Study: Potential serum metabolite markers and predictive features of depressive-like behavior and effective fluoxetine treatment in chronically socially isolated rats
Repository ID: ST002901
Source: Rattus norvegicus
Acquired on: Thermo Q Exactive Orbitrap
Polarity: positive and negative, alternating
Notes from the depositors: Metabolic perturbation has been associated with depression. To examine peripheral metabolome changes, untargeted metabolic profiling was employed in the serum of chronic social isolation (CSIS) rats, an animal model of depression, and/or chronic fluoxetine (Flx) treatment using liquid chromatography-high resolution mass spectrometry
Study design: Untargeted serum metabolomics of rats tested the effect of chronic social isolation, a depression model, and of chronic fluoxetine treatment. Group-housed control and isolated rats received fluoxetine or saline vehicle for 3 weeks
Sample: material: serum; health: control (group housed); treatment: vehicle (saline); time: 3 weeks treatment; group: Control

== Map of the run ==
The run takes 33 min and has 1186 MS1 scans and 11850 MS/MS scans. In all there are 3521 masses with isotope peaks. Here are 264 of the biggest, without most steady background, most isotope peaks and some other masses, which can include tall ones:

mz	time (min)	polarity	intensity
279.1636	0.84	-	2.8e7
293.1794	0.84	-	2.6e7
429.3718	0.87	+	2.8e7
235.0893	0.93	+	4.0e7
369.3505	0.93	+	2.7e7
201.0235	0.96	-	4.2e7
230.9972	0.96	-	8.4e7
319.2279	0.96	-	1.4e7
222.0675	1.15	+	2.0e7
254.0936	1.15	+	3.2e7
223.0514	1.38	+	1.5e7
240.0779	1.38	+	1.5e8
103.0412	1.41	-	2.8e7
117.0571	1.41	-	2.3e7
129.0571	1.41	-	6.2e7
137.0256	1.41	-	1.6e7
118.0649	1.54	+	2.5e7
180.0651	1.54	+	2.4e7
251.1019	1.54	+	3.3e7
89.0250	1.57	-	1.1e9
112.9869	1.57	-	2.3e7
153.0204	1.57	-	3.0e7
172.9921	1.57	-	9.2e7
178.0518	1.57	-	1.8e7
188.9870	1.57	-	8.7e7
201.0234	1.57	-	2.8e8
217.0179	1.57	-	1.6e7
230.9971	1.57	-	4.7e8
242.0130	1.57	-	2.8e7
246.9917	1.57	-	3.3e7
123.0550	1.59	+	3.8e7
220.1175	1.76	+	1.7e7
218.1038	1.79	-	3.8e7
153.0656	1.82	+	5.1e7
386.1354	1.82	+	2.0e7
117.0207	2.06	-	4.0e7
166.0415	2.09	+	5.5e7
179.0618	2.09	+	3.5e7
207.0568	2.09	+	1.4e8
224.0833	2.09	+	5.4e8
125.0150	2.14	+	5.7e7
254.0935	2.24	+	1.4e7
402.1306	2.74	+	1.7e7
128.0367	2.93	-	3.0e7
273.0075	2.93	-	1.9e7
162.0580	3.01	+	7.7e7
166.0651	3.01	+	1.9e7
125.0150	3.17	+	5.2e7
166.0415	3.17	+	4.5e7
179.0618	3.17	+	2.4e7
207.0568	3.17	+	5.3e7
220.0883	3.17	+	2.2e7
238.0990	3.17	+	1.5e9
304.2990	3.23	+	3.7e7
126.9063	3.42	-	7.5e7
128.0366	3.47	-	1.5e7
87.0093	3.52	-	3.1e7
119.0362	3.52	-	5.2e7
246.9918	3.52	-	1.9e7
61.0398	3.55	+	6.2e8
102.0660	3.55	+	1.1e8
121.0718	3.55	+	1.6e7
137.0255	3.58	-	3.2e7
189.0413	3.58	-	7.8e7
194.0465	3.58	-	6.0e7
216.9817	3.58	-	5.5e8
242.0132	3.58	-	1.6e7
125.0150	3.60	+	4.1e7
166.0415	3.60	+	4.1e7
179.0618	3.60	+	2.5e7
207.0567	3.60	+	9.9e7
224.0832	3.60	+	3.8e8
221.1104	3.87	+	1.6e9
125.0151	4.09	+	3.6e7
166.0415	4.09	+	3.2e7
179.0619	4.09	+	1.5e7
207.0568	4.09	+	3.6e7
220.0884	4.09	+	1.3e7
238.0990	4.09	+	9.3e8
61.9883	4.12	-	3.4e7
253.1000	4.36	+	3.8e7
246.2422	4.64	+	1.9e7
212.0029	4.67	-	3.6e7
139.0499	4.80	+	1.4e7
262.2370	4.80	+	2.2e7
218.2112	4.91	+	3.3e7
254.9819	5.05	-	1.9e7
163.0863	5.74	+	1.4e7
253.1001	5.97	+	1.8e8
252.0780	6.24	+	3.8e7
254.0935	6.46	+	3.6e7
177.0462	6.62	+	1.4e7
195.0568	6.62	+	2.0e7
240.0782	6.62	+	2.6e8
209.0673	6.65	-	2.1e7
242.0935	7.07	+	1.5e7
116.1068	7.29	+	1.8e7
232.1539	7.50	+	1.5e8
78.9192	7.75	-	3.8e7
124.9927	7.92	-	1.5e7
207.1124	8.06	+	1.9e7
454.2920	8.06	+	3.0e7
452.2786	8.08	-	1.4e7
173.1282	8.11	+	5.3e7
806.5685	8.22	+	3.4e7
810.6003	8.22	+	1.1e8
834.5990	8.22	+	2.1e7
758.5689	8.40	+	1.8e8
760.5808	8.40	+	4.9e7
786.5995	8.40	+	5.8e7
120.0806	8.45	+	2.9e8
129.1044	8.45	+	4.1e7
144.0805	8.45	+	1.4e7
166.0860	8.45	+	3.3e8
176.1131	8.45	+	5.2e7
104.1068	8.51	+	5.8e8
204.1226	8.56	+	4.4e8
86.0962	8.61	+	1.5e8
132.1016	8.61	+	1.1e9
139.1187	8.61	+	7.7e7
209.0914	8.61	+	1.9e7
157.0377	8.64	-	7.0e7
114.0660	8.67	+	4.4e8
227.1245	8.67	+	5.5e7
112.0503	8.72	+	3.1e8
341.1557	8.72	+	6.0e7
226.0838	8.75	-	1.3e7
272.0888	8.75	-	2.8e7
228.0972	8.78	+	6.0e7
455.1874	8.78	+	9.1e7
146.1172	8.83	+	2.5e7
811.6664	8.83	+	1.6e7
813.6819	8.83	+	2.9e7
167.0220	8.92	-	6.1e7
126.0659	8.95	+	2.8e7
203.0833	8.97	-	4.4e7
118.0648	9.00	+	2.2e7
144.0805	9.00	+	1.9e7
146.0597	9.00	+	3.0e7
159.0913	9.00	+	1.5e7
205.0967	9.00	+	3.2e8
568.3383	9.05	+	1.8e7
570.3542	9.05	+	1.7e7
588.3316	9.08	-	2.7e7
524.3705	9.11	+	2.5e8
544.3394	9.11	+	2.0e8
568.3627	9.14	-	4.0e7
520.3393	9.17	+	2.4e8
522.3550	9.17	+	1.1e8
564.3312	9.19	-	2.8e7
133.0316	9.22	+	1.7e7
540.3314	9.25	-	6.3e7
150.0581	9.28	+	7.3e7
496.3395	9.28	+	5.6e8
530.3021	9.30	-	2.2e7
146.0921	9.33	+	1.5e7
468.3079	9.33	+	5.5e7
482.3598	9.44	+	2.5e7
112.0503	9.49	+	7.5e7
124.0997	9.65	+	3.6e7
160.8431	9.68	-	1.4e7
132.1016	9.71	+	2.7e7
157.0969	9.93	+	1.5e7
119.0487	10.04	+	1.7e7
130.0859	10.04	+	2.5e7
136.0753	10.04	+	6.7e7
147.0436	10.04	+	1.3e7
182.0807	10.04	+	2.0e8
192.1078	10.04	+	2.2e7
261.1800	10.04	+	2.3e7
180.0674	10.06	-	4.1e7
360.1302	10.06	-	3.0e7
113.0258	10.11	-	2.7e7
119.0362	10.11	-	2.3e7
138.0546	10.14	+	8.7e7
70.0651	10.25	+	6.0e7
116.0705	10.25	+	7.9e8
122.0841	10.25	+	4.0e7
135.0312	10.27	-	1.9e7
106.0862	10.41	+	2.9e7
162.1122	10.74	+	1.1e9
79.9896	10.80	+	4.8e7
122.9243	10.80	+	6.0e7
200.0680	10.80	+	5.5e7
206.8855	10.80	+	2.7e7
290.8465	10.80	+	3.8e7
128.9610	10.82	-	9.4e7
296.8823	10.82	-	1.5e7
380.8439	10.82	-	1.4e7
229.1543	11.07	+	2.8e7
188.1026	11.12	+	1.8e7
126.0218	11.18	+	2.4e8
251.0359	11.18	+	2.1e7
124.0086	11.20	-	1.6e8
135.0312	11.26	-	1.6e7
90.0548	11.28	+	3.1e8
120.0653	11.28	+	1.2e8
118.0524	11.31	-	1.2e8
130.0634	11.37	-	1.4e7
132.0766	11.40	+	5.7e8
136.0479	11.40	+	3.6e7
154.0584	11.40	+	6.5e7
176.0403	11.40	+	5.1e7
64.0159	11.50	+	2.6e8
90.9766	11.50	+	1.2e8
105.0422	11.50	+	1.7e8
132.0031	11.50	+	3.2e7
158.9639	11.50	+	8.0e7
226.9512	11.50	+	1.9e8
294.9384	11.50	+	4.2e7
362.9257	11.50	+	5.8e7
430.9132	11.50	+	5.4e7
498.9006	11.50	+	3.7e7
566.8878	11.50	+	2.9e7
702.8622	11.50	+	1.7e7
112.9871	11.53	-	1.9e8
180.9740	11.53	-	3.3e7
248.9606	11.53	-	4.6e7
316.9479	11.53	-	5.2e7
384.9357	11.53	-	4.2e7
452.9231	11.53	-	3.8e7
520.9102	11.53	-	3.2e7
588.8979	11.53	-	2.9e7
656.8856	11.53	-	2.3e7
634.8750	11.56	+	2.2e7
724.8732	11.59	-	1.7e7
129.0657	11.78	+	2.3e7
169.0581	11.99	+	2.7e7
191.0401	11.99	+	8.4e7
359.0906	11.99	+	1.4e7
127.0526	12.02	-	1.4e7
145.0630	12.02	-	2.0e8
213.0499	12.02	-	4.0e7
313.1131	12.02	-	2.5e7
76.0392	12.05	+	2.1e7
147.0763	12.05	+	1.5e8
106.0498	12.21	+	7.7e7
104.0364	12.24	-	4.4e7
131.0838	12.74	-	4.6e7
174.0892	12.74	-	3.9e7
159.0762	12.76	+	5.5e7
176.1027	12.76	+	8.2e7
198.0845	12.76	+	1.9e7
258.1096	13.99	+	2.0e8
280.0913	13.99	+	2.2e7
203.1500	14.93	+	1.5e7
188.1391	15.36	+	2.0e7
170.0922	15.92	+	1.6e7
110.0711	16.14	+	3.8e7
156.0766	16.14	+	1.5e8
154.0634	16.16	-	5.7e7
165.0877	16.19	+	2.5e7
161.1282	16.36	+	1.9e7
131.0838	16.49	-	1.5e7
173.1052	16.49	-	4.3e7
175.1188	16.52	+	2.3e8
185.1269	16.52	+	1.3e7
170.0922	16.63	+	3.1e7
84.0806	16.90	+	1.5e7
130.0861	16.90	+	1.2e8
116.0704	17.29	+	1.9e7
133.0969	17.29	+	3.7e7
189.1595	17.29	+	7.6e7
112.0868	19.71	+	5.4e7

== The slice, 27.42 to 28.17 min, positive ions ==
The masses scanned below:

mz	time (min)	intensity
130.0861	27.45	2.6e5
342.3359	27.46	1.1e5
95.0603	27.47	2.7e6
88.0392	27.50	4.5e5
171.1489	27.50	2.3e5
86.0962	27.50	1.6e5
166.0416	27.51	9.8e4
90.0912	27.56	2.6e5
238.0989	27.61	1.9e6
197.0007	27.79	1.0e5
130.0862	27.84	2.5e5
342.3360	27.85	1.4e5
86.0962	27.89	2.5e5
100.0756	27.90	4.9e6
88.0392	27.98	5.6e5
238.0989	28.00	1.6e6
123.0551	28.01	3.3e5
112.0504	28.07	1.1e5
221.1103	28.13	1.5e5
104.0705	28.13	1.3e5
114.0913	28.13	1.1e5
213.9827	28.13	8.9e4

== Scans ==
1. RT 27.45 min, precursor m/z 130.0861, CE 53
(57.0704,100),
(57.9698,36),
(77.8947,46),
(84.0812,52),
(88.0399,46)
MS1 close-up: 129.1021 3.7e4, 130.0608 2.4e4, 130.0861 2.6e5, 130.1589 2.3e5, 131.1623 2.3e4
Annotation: Ion formula C6H12NO2+; adduct and structure open. Confidence 0.99.
Peak assignments:
- 57.0704: C4H9+ (C2H3NO2 lost)
- 84.0812: C5H10N+ (CH2O2 lost)
- 88.0399: C3H6NO2+ (C3H6 lost)
Candidates for C6H11NO2 [M+H]+, with the chance of each:
- 4-Methyl-2-pyroolidine carboxylic acid, CC1CNC(C(=O)O)C1, p=0.12
- 1-hydroxy-4,4-dimethylpyrrolidin-3-one, CC1(C)CN(O)CC1=O, p=0.03
- none of these, p=0.85

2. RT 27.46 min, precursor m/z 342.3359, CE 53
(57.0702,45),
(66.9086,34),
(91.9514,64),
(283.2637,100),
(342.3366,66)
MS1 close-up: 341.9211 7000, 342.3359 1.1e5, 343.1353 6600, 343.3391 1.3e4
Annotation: Ion formula C21H44NO2+; adduct and structure open. Confidence 0.96.
Peak assignments:
- 57.0702: C4H9+
- 283.2637: C18H35O2+ (C3H9N lost)
- 342.3366: C21H44NO2+ (precursor)
Candidates for C21H44NO2 [M]+, with the chance of each:
- hexadecanoylcholine, CCCCCCCCCCCCCCCC(=O)OCC[N+](C)(C)C, p=0.27
- none of these, p=0.73

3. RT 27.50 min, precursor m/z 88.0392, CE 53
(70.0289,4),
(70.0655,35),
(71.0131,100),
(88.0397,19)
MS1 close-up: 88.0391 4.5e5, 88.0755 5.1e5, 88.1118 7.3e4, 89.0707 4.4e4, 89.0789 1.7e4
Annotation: Ion formula C3H6NO2+; adduct and structure open. Confidence 1.00.
Peak assignments:
- 70.0289: C3H4NO+ (H2O lost)
- 71.0131: C3H3O2+ (NH3 lost)
- 88.0397: C3H6NO2+ (precursor)

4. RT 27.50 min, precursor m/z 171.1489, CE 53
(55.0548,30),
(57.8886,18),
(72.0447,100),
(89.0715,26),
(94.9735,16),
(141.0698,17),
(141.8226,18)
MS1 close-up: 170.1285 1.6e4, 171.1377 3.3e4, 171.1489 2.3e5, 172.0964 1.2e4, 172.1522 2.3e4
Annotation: Likely formula C9H18N2O ([M+H]+, ion C9H19N2O+). Confidence 0.95.
Peak assignments:
- 55.0548: C4H7+ (C5H12N2O lost)
- 72.0447: C3H6NO+ (C6H13N lost)
- 89.0715: C3H9N2O+ (C6H10 lost)
Candidates for C9H18N2O [M+H]+, with the chance of each:
- 3-Cyclohexyl-1,1-dimethylurea, CN(C)C(=O)NC1CCCCC1, p=0.32
- N,N,4,4,6-pentamethyl-5,6-dihydro-1,3-oxazin-2-amine, CC1CC(C)(C)N=C(N(C)C)O1, p=0.05
- none of these, p=0.63

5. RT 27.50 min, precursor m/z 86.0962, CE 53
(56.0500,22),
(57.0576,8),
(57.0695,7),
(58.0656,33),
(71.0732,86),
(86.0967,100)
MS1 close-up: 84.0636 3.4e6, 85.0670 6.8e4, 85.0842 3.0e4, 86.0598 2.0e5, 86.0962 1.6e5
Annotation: Ion formula C5H12N+; adduct and structure open. Confidence 1.00.
Peak assignments:
- 56.0500: C3H6N+ (C2H6 lost)
- 57.0695: C4H9+ (CH3N lost)
- 58.0656: C3H8N+ (C2H4 lost)
- 86.0967: C5H12N+ (precursor)

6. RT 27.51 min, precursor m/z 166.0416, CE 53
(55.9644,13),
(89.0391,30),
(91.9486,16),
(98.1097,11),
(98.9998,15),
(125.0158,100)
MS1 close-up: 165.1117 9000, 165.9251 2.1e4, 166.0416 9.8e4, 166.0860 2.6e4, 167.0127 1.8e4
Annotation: Ion formula C9H9ClN+; adduct and structure open. Confidence 0.99. Class: Benzene and substituted derivatives.
Peak assignments:
- 89.0391: C7H5+ (C2H4ClN lost)
- 98.9998: C5H4Cl+ (C4H5N lost)
- 125.0158: C7H6Cl+ (C2H3N lost)

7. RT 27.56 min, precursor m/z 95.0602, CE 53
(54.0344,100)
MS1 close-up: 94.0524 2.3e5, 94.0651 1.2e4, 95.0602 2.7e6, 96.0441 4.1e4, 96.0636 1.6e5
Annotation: Ion formula C5H7N2+; adduct and structure open. Confidence 0.97.
Peak assignments:
- 54.0344: C3H4N+ (C2H3N lost)

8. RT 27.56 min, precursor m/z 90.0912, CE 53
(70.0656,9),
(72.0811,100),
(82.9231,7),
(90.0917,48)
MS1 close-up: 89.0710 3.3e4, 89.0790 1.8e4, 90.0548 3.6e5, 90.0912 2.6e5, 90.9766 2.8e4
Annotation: Likely formula C4H11NO ([M+H]+, ion C4H12NO+). Confidence 0.83. The spectrum may be mixed.
Peak assignments:
- 72.0811: C4H10N+ (H2O lost)
- 90.0917: C4H12NO+ (precursor)
Candidates for C4H11NO [M+H]+, with the chance of each:
- Dimethylethanolamine, CN(C)CCO, p=0.41
- 2-(ethylamino)ethanol, CCNCCO, p=0.09
- N-methylpropan-1-amine oxide, CCC[NH+](C)[O-], p=0.08
- none of these, p=0.42

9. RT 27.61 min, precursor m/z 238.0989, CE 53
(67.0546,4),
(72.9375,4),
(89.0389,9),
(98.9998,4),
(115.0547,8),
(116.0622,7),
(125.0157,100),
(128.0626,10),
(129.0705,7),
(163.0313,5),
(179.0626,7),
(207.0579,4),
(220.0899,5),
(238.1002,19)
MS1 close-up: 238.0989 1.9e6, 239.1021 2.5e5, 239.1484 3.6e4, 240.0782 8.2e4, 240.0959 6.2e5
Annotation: Putatively Ketamine (C13H16ClNO, [M+H]+): CNC1(c2ccccc2Cl)CCCCC1=O.
Peak assignments:
- 67.0546: C5H7+ (C8H10ClNO lost)
- 89.0389: C7H5+ (C6H12ClNO lost)
- 98.9998: C5H4Cl+ (C8H13NO lost)
- 115.0547: C9H7+ (C4H10ClNO lost)
- 125.0157: C7H6Cl+ chlorobenzyl
- 129.0705: C10H9+ (C3H8ClNO lost)
- 163.0313: C10H8Cl+ (C3H9NO lost)
- 238.1002: C13H17ClNO+ (precursor)

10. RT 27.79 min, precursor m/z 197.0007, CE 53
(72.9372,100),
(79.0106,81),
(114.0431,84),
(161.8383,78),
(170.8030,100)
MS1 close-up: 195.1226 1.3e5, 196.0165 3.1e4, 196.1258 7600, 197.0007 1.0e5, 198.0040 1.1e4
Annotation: Likely inorganic or metal-containing ion. Confidence 0.65.

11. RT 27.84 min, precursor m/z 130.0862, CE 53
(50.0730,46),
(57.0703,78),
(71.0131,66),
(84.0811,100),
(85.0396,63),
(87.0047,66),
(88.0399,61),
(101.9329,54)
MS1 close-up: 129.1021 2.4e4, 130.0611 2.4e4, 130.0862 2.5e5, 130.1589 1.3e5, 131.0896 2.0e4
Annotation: Ion formula C6H12NO2+; adduct and structure open. Confidence 1.00. Class: Carboxylic acids and derivatives.
Peak assignments:
- 57.0703: C4H9+ (C2H3NO2 lost)
- 71.0131: C3H3O2+ (C3H9N lost)
- 84.0811: C5H10N+ (CH2O2 lost)
- 88.0399: C3H6NO2+ (C3H6 lost)

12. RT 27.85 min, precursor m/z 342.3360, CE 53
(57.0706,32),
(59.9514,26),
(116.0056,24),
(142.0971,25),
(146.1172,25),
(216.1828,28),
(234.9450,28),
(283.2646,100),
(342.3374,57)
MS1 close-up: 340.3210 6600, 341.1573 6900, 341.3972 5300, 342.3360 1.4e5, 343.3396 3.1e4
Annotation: Ion formula C21H44NO2+; adduct and structure open. Confidence 0.92.
Peak assignments:
- 57.0706: C4H9+
- 146.1172: C7H16NO2+ (C14H28 lost)
- 283.2646: C18H35O2+ (C3H9N lost)
- 342.3374: C21H44NO2+ (precursor)
Candidates, with the chance of each:
- hexadecanoylcholine, CCCCCCCCCCCCCCCC(=O)OCC[N+](C)(C)C as [M]+, p=0.30
- tetradecyl 7-aminoheptanoate, CCCCCCCCCCCCCCOC(=O)CCCCCCN as [M+H]+, p=0.10
- none of these, p=0.60

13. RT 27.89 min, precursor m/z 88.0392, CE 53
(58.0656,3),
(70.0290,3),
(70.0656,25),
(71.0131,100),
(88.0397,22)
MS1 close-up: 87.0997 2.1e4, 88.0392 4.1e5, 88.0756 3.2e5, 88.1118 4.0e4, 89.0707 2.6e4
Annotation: Ion formula C3H6NO2+; adduct and structure open. Confidence 1.00.
Peak assignments:
- 71.0131: C3H3O2+ (NH3 lost)
- 88.0397: C3H6NO2+ (precursor)

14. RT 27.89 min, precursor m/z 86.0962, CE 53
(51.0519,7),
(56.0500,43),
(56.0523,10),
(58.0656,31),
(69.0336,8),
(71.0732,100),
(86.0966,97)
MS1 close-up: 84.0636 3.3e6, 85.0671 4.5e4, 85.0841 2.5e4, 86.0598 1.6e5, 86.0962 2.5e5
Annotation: Ion formula C5H12N+; adduct and structure open. Confidence 1.00.
Peak assignments:
- 56.0500: C3H6N+ (C2H6 lost)
- 58.0656: C3H8N+ (C2H4 lost)
- 86.0966: C5H12N+ (precursor)

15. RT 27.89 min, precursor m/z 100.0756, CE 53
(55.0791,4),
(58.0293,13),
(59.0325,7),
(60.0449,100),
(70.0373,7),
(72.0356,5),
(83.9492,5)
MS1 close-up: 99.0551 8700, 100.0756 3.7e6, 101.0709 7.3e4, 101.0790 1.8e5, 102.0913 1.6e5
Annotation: Ion formula C5H10NO+; adduct and structure open. Confidence 1.00.
Peak assignments:
- 58.0293: C2H4NO+ (C3H6 lost)
- 60.0449: C2H6NO+ (C3H4 lost)

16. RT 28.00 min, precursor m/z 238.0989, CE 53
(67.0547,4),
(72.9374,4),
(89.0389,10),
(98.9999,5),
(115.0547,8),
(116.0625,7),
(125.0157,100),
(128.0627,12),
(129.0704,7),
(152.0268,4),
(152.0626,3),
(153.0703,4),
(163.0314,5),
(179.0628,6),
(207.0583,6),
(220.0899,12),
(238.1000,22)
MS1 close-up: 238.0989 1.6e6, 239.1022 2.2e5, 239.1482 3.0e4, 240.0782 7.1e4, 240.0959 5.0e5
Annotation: Tentative: Ketamine (C13H16ClNO, [M+H]+), CNC1(c2ccccc2Cl)CCCCC1=O, or a close isomer.
Peak assignments:
- 67.0547: C5H7+ (C8H10ClNO lost)
- 89.0389: C7H5+ (C6H12ClNO lost)
- 98.9999: C5H4Cl+ (C8H13NO lost)
- 115.0547: C9H7+ (C4H10ClNO lost)
- 125.0157: C7H6Cl+ (C6H11NO lost)
- 128.0627: C10H8+•
- 129.0704: C10H9+ (C3H8ClNO lost)
- 152.0268: C8H7ClN+ (C5H10O lost)
- 163.0314: C10H8Cl+ (C3H9NO lost)
- 238.1000: C13H17ClNO+ (precursor)

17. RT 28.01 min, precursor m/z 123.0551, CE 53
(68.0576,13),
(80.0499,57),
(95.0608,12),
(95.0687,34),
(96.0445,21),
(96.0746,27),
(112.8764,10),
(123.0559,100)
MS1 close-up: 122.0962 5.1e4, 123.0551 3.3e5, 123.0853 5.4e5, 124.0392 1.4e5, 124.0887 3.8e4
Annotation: [M+H]+ of C6H6N2O: Nicotinamide, NC(=O)c1cccnc1. Confidence 0.92.
Peak assignments:
- 80.0499: C5H6N+ (HNCO lost)
- 95.0608: C5H7N2+ (CO lost)
- 96.0445: C5H6NO+ (HCN lost)
- 123.0559: C6H7N2O+ (precursor)
Candidates for C6H6N2O [M+H]+, with the chance of each:
- Nicotinamide, NC(=O)c1cccnc1, p=0.92
- none of these, p=0.08

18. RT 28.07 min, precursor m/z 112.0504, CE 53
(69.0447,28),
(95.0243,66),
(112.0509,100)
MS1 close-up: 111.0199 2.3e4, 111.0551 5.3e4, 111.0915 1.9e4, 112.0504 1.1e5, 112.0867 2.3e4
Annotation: Likely formula C4H5N3O ([M+H]+, ion C4H6N3O+). Confidence 1.00.
Peak assignments:
- 69.0447: C3H5N2+ (HNCO lost)
- 95.0243: C4H3N2O+ (NH3 lost)
- 112.0509: C4H6N3O+ (precursor)
Candidates for C4H5N3O [M+H]+, with the chance of each:
- Cytosine, N=c1ccnc(O)[nH]1, p=0.26
- 4-methanimidoyl-1,3-dihydroimidazol-2-one, N=Cc1c[nH]c(=O)[nH]1, p=0.03
- none of these, p=0.71

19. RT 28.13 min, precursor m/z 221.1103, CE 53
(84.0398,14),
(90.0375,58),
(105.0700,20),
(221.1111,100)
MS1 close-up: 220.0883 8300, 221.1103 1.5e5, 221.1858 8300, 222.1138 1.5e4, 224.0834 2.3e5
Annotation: Likely Xylazine, Cc1cccc(C)c1NC1=NCCCS1 (C12H16N2S, [M+H]+). Confidence 0.71.
Peak assignments:
- 90.0375: C3H8NS+ (C9H9N lost)
- 105.0700: C8H9+ (*c1c(C)cccc1C)
- 221.1111: C12H17N2S+ (precursor)
Candidates for C12H16N2S [M+H]+, with the chance of each:
- Xylazine, Cc1cccc(C)c1NC1=NCCCS1, p=0.71
- none of these, p=0.29

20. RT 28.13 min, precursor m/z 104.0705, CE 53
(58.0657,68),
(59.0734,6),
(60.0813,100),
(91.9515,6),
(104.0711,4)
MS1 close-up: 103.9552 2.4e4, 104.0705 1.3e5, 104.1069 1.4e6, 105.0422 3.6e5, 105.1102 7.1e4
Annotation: Likely formula C4H9NO2 ([M+H]+, ion C4H10NO2+). Confidence 0.74. The spectrum may be mixed.
Peak assignments:
- 58.0657: C3H8N+ (CH2O2 lost)
- 60.0813: C3H10N+ (CO2 lost)
- 104.0711: C4H10NO2+ (precursor)

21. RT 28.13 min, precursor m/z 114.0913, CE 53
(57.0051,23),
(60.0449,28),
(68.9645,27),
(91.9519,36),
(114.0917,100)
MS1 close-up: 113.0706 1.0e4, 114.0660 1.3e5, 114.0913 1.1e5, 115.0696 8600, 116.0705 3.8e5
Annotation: Tentative composition C6H12NO+. The spectrum may be mixed.

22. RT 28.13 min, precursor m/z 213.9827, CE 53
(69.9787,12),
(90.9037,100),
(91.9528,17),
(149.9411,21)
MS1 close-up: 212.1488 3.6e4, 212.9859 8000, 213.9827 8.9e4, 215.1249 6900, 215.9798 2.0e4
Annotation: Likely inorganic or metal-containing ion. Confidence 0.80.

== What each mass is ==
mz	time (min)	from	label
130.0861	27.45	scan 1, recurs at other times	C6H12NO2+ (perhaps background, or a peak's tail)
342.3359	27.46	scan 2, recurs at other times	C21H44NO2+ (perhaps background, or a peak's tail)
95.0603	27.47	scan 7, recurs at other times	C5H7N2+ (perhaps background, or a peak's tail)
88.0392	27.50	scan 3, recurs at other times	C3H6NO2+ (perhaps background, or a peak's tail)
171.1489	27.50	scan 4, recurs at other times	probably C9H18N2O [M+H]+ (perhaps background, or a peak's tail)
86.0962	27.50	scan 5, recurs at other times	C5H12N+ (perhaps background, or a peak's tail)
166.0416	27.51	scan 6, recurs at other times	C9H9ClN+ (perhaps background, or a peak's tail)
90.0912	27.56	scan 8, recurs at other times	probably C4H11NO [M+H]+ (the spectrum may be mixed) (perhaps background, or a peak's tail)
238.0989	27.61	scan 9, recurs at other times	putatively Ketamine, C13H16ClNO [M+H]+ (perhaps background, or a peak's tail)
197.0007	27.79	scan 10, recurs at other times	probably an inorganic or metal-containing ion (perhaps background, or a peak's tail)
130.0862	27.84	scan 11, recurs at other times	C6H12NO2+ (perhaps background, or a peak's tail)
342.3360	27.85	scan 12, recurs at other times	C21H44NO2+ (perhaps background, or a peak's tail)
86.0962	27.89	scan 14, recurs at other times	C5H12N+ (perhaps background, or a peak's tail)
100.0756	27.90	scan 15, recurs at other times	C5H10NO+ (perhaps background, or a peak's tail)
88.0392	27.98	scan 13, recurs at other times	C3H6NO2+ (perhaps background, or a peak's tail)
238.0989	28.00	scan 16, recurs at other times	tentatively Ketamine or an isomer, C13H16ClNO [M+H]+ (perhaps background, or a peak's tail)
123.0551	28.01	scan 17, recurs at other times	Nicotinamide, C6H6N2O [M+H]+ (perhaps background, or a peak's tail)
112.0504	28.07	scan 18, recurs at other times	probably C4H5N3O [M+H]+ (perhaps background, or a peak's tail)
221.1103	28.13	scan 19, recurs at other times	likely Xylazine, C12H16N2S [M+H]+ (perhaps background, or a peak's tail)
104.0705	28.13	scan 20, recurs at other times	probably C4H9NO2 [M+H]+ (the spectrum may be mixed) (perhaps background, or a peak's tail)
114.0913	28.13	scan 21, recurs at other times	tentatively C6H12NO+ (the spectrum may be mixed) (perhaps background, or a peak's tail)
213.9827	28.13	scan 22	probably an inorganic or metal-containing ion